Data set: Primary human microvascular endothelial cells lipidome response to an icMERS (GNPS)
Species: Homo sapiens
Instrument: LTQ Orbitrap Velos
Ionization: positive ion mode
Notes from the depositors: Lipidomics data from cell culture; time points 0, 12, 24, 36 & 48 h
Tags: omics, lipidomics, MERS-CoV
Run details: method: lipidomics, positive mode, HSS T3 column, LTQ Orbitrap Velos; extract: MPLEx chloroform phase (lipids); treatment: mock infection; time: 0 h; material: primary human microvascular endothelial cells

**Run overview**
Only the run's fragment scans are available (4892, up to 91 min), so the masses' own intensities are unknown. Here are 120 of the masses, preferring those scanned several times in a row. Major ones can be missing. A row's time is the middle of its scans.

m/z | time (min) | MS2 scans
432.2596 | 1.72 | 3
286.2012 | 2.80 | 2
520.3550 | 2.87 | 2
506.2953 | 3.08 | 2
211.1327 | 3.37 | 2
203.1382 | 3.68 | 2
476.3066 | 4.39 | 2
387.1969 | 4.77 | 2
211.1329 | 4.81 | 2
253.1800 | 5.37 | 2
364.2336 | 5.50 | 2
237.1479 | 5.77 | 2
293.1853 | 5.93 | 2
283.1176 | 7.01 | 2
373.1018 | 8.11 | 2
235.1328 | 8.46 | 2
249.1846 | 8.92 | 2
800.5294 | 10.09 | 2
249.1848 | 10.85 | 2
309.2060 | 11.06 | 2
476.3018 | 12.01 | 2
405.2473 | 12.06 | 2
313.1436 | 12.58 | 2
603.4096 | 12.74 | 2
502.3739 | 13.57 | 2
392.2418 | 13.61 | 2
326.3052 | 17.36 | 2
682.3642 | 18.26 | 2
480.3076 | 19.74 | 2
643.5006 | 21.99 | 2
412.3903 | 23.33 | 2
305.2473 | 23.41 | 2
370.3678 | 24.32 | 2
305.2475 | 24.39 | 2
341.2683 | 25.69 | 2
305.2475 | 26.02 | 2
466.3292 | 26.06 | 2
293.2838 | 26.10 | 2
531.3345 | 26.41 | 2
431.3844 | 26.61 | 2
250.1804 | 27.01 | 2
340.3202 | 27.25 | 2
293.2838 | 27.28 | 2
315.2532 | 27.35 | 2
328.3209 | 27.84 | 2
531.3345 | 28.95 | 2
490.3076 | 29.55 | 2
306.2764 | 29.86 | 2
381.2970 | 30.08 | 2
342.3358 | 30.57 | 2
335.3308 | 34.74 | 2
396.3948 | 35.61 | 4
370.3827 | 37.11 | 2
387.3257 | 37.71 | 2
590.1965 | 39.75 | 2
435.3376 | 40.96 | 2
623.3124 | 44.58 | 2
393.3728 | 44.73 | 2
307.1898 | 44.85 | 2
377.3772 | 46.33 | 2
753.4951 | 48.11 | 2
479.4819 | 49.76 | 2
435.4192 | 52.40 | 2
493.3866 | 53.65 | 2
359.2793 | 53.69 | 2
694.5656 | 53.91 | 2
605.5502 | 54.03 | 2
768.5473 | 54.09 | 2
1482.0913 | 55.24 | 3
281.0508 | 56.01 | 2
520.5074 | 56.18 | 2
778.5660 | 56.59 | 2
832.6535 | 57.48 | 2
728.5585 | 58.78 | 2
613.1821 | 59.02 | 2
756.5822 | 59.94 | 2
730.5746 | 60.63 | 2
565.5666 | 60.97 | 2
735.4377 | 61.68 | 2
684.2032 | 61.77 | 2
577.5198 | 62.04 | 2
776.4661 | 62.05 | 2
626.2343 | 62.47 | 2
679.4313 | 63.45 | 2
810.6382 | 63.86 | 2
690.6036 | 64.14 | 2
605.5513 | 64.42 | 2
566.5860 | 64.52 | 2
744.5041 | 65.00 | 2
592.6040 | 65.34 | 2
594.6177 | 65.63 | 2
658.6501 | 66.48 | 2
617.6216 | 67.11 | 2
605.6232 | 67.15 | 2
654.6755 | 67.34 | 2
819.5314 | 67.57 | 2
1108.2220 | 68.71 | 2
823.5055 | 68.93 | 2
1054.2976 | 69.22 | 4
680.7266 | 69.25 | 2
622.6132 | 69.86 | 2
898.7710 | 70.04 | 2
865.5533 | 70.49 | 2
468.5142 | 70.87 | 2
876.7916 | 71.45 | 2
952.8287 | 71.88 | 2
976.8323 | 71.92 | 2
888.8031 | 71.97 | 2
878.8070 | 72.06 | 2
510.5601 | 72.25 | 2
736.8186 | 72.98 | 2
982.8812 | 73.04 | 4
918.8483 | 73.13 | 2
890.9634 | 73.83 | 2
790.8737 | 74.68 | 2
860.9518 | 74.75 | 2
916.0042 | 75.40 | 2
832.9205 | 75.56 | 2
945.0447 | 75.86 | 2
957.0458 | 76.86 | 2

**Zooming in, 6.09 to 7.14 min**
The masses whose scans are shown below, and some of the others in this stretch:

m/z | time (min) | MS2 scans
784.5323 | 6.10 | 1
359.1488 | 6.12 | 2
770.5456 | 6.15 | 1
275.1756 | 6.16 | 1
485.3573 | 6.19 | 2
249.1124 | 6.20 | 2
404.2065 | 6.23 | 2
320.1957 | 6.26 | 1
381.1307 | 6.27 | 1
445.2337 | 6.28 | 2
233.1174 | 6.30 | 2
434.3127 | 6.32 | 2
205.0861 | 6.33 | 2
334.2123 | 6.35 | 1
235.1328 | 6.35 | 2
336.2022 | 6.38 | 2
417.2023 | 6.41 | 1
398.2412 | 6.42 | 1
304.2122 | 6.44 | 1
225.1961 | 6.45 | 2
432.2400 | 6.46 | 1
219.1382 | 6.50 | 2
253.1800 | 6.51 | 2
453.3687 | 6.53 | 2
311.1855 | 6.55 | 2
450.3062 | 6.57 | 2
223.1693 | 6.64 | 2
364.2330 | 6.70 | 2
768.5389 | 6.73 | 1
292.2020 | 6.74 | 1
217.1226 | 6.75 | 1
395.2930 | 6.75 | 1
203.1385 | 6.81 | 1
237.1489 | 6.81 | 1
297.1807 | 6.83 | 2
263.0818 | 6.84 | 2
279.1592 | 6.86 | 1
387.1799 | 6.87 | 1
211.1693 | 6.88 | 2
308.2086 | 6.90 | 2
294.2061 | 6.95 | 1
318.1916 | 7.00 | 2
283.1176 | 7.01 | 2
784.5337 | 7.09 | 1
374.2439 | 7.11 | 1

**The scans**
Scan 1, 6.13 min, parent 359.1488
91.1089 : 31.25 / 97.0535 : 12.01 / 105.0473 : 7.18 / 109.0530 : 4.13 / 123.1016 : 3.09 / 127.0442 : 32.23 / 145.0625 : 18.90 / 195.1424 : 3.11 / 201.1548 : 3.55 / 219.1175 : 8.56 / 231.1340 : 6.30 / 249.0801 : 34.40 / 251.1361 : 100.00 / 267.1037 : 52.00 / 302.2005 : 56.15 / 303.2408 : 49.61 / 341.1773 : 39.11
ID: Composition C20H23O6+; not identified further. A better scan would help confirm this. Some main peaks are unassigned, so the spectrum may be mixed.

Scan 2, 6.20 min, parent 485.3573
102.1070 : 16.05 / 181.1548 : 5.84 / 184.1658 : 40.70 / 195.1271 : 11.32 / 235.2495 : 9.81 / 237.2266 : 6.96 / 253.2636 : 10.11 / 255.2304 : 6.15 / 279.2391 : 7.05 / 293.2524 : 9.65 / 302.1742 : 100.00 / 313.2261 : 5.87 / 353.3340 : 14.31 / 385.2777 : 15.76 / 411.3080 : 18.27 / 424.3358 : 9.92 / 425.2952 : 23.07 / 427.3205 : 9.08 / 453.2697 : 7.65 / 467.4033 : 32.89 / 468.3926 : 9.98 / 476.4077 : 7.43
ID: Composition C26H49N2O6+; not identified further. A better scan would help confirm this.

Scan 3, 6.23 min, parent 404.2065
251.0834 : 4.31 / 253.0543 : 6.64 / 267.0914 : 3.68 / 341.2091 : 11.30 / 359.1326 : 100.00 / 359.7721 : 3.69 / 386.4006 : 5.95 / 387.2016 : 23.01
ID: Composition C22H30NO6+; not identified further. A better scan would help confirm this. Some main peaks are unassigned, so the spectrum may be mixed.

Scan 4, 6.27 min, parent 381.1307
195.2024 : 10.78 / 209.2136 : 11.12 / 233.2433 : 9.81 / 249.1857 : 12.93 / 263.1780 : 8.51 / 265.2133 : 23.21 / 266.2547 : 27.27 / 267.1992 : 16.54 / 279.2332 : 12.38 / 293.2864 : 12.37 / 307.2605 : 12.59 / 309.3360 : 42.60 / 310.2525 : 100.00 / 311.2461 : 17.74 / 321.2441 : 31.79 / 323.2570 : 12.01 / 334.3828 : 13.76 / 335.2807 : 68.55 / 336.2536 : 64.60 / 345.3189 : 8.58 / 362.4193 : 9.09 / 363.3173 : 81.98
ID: Ion formula probably C20H22NaO6+. Some main peaks are unassigned, so the spectrum may be mixed.

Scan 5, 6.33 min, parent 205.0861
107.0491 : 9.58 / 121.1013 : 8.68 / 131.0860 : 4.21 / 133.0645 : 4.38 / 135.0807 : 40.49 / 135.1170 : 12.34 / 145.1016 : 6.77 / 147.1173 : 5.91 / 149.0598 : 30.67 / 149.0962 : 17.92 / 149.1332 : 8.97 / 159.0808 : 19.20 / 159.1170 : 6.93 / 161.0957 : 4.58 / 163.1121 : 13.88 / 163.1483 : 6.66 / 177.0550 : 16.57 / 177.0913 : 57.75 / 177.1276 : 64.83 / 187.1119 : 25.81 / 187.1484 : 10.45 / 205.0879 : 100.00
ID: Ion formula probably C12H13O3+.
Peak formulas, by exact mass: 205.0879: C12H13O3+ precursor; 177.0913: C11H13O2+ (CO lost); 177.0550: C10H9O3+ (C2H4 lost); 161.0957: C11H13O+ (CO2 lost); 159.0808: C11H11O+ (CH2O2 lost); 149.0962: C10H13O+ (C2O2 lost); 149.0598: C9H9O2+ (C3H4O lost); 135.0807: C9H11O+ (C3H2O2 lost); 133.0645: C9H9O+ (C3H4O2 lost); 131.0860: C10H11+ (C2H2O3 lost); 121.1013: C9H13+ (C3O3 lost); 107.0491: C7H7O+ (C5H6O2 lost)

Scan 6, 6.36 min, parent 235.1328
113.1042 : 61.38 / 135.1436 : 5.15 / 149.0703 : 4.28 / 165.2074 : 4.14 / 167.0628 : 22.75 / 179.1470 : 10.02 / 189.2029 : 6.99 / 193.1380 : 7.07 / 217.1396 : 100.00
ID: Composition C14H19O3+; not identified further. A better scan would help confirm this. Some main peaks are unassigned, so the spectrum may be mixed.

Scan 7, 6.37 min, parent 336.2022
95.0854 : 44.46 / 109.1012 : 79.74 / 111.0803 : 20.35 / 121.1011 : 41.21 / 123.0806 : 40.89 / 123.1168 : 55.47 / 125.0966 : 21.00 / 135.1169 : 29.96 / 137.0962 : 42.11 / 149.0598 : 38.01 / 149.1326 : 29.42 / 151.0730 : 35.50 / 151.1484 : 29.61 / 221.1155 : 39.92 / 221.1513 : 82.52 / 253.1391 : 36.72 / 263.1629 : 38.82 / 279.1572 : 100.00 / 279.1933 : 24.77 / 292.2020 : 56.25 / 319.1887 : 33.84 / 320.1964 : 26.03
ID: Fragments with one fitting formula: 135.1169 C10H15+, 125.0966 C8H13O+, 123.1168 C9H15+, 123.0806 C8H11O+, 121.1011 C9H13+, 111.0803 C7H11O+, 109.1012 C8H13+, 95.0854 C7H11+.

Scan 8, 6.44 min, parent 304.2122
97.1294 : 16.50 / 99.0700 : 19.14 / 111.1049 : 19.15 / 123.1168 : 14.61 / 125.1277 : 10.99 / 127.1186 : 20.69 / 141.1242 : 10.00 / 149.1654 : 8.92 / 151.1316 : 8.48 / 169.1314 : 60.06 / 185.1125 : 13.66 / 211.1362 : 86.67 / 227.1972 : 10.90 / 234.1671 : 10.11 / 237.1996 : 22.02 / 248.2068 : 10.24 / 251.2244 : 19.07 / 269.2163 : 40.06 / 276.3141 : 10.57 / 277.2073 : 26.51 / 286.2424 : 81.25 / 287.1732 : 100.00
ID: Ion formula probably C15H30NO5+. A better scan would help confirm this. Some main peaks are unassigned, so the spectrum may be mixed.

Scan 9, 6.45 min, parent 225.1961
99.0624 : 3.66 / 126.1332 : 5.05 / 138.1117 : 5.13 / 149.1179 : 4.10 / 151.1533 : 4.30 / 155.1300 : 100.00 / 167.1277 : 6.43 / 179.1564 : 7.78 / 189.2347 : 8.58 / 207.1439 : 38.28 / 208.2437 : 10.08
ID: Ion formula probably C13H25N2O+.

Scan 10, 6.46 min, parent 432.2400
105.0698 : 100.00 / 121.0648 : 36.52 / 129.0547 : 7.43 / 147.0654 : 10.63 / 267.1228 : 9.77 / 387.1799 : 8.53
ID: Ion formula probably C24H34NO6+.
Peak formulas, by exact mass: 387.1799: C22H27O6+ (C2H7N lost); 267.1228: C14H19O5+; 147.0654: C6H11O4+; 129.0547: C6H9O3+; 121.0648: C8H9O+; 105.0698: C8H9+

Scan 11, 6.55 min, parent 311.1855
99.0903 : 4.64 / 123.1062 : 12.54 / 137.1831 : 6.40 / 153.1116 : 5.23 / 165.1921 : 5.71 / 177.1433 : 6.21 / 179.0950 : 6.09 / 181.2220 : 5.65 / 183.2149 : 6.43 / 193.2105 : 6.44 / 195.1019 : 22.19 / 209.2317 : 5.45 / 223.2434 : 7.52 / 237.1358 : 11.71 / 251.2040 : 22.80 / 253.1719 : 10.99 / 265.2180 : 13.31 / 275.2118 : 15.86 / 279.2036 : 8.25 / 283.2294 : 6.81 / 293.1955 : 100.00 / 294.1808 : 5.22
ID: Ion formula probably C17H27O5+. A better scan would help confirm this. Some main peaks are unassigned, so the spectrum may be mixed.

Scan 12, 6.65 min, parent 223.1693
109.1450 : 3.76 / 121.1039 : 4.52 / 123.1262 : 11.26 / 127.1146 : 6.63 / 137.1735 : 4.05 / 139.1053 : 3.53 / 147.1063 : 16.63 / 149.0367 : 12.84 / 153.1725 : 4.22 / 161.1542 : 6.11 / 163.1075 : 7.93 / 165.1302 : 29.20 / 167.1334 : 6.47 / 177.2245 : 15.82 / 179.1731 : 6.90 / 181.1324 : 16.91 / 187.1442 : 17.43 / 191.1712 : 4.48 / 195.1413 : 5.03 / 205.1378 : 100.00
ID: Composition C14H23O2+; not identified further. A better scan would help confirm this. Some main peaks are unassigned, so the spectrum may be mixed.

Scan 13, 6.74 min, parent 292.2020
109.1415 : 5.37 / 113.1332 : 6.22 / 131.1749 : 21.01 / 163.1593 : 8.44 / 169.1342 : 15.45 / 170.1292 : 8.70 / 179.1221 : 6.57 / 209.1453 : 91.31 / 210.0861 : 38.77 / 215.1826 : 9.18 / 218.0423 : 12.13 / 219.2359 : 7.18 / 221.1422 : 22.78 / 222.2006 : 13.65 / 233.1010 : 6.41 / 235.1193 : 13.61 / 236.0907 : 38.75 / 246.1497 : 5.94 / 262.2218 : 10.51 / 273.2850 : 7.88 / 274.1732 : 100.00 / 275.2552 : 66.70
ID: Fragments with one fitting formula: 169.1342 C9H17N2O+, 113.1332 C8H17+.

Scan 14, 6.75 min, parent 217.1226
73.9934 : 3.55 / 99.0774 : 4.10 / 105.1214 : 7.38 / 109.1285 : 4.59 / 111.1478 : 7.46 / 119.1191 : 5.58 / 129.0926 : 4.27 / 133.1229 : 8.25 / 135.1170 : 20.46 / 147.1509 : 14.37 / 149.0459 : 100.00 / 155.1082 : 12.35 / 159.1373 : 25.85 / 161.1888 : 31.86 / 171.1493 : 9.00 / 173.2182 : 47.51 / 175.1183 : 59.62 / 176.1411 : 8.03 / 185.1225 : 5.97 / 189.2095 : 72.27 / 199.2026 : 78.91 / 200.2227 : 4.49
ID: Ion formula probably C14H17O2+. A better scan would help confirm this. Some main peaks are unassigned, so the spectrum may be mixed.

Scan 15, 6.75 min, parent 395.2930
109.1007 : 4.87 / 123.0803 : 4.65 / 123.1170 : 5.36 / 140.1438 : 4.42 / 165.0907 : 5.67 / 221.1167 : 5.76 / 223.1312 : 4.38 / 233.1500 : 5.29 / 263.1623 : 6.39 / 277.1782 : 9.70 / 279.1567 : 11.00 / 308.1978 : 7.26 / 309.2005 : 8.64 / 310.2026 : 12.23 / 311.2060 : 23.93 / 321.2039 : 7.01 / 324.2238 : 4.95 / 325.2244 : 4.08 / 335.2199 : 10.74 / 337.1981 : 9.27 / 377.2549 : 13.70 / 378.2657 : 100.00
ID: Mass differences fit NH3 to 378.2657. Fragments with one fitting formula: 123.1170 C9H15+.

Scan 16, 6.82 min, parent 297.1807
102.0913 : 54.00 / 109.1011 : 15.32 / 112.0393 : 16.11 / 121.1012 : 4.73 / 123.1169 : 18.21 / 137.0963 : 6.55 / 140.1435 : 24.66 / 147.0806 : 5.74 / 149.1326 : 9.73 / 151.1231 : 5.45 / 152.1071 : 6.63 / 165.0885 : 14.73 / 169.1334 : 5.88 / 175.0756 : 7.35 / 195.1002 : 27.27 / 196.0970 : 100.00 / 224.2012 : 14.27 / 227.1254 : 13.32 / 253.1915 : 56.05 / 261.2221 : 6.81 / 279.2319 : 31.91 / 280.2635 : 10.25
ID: Ion formula probably C15H25N2O4+. A better scan would help confirm this.
Peak formulas, by exact mass: 253.1915: C14H25N2O2+ (CO2 lost); 196.0970: C10H14NO3+; 169.1334: C9H17N2O+; 152.1071: C9H14NO+; 151.1231: C9H15N2+; 149.1326: C11H17+; 147.0806: C10H11O+; 140.1435: C9H18N+; 137.0963: C9H13O+; 123.1169: C9H15+; 121.1012: C9H13+; 112.0393: C5H6NO2+; 109.1011: C8H13+; 102.0913: C5H12NO+

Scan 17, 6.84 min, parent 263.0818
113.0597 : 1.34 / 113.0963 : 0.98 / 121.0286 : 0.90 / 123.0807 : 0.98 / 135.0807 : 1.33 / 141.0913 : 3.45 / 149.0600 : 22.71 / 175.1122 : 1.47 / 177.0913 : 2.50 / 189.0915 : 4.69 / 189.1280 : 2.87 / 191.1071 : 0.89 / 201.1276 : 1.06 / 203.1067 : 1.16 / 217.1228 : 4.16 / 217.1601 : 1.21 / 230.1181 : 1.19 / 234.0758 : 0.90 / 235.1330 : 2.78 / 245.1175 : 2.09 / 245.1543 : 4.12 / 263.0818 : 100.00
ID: Fragments with one fitting formula: 135.0807 C9H11O+.

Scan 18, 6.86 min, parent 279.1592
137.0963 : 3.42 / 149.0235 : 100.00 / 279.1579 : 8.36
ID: Ion C16H23O4+, likely [M+H]+ of C16H22O4; structure open. Class: Benzene and substituted derivatives.
Peak formulas, by exact mass: 279.1579: C16H23O4+ precursor; 149.0235: C8H5O3+

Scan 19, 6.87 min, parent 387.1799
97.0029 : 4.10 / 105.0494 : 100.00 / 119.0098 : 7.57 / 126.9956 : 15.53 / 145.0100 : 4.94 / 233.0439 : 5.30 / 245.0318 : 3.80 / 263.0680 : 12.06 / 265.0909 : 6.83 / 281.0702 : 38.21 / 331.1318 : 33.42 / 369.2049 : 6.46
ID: Ion formula probably C22H27O6+. A better scan would help confirm this. Some main peaks are unassigned, so the spectrum may be mixed.

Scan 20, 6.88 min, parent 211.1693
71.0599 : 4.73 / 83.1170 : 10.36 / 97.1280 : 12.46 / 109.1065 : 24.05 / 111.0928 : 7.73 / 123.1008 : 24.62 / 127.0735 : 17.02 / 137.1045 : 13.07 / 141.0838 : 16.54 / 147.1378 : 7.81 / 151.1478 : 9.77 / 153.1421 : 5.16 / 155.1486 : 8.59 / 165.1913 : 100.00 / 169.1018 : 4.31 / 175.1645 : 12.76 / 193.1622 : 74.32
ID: Ion formula probably C13H23O2+. Some main peaks are unassigned, so the spectrum may be mixed.

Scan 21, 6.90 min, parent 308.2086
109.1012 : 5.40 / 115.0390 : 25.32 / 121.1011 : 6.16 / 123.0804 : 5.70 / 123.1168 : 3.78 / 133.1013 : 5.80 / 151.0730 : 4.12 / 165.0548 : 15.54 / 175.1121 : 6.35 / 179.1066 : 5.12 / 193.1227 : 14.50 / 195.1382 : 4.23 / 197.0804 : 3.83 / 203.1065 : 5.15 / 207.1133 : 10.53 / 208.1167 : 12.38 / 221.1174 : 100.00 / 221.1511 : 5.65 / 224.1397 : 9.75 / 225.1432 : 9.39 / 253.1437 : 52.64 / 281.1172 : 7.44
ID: Fragments with one fitting formula: 133.1013 C10H13+, 121.1011 C9H13+, 109.1012 C8H13+.

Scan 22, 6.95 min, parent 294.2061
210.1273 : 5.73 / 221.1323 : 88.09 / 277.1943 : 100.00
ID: Ion formula probably C17H28NO3+. A better scan would help confirm this. Some main peaks are unassigned, so the spectrum may be mixed.

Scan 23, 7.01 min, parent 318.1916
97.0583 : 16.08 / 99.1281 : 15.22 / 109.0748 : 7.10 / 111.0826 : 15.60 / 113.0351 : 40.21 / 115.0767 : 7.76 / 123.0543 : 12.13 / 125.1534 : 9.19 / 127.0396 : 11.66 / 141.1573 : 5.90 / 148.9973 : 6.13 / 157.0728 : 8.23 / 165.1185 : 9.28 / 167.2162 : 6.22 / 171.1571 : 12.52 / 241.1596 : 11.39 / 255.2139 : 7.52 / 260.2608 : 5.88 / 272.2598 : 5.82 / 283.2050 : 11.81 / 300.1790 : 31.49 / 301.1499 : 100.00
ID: Fragments with one fitting formula: 127.0396 C6H7O3+, 113.0351 C4H5N2O2+.

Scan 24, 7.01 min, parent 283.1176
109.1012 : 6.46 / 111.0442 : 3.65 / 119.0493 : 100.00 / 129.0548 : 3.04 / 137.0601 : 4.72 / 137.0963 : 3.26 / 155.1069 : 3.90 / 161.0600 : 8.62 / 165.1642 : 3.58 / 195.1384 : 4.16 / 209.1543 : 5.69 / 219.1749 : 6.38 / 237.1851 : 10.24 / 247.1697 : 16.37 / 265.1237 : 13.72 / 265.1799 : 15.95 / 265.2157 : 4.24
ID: Ion C14H19O6+, likely [M+H]+ of C14H18O6; structure open. Class: Benzene and substituted derivatives.
Peak formulas, by exact mass: 195.1384: C12H19O2+ (C2O4 lost); 161.0600: C10H9O2+; 137.0601: C8H9O2+; 119.0493: C8H7O+; 109.1012: C8H13+

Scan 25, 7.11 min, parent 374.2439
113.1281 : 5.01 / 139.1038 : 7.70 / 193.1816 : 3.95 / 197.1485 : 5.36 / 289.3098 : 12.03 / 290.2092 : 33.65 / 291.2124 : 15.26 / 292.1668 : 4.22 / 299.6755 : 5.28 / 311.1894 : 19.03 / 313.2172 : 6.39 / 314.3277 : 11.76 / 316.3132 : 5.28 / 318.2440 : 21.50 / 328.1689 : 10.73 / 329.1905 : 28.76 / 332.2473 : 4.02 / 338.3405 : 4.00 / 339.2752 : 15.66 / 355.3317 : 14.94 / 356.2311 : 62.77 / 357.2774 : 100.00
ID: Composition C21H32N3O3+; not identified further. This ion alone may not settle the call.

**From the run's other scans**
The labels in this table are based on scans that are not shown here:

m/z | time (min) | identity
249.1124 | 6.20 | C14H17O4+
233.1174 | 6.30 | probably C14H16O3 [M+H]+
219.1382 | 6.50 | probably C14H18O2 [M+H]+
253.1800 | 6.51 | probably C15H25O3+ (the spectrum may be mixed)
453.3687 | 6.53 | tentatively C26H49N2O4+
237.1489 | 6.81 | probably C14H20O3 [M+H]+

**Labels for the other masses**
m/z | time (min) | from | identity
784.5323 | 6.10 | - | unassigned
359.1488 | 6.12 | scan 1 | probably C20H23O6+ (the spectrum may be mixed)
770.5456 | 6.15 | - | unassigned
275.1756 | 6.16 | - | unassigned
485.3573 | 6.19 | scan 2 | probably C26H49N2O6+
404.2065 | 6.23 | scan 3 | probably C22H30NO6+ (the spectrum may be mixed)
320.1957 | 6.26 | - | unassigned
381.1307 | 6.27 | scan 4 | tentatively C20H22NaO6+ (the spectrum may be mixed)
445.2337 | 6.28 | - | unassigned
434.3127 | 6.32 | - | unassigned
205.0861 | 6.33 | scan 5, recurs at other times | tentatively C12H13O3+ (perhaps background, or a peak's tail)
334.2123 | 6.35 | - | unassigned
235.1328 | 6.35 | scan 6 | probably C14H19O3+ (the spectrum may be mixed)
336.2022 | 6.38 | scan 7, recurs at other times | unassigned (perhaps background, or a peak's tail)
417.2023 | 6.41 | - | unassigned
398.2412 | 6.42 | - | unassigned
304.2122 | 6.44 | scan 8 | tentatively C15H30NO5+ (the spectrum may be mixed)
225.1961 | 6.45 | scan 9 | tentatively C13H25N2O+
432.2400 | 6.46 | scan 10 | tentatively C24H34NO6+
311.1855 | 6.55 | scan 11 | tentatively C17H27O5+ (the spectrum may be mixed)
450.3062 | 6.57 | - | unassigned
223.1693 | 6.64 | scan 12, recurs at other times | probably C14H23O2+ (the spectrum may be mixed) (perhaps background, or a peak's tail)
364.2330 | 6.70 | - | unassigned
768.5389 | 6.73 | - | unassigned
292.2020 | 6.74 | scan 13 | unassigned
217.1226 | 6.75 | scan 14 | tentatively C14H17O2+ (the spectrum may be mixed)
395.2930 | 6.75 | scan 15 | unassigned
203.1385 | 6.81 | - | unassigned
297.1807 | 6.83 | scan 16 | tentatively C15H25N2O4+
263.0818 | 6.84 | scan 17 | unassigned
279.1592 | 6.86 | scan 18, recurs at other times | probably C16H22O4 [M+H]+ (perhaps background, or a peak's tail)
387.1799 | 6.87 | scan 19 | tentatively C22H27O6+ (the spectrum may be mixed)
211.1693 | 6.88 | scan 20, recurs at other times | tentatively C13H23O2+ (the spectrum may be mixed) (perhaps background, or a peak's tail)
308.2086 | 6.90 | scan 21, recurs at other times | unassigned (perhaps background, or a peak's tail)
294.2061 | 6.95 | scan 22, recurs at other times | tentatively C17H28NO3+ (the spectrum may be mixed) (perhaps background, or a peak's tail)
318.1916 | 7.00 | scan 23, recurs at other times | unassigned (perhaps background, or a peak's tail)
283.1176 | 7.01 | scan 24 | probably C14H18O6 [M+H]+
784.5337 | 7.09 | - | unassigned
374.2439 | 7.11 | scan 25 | probably C21H32N3O3+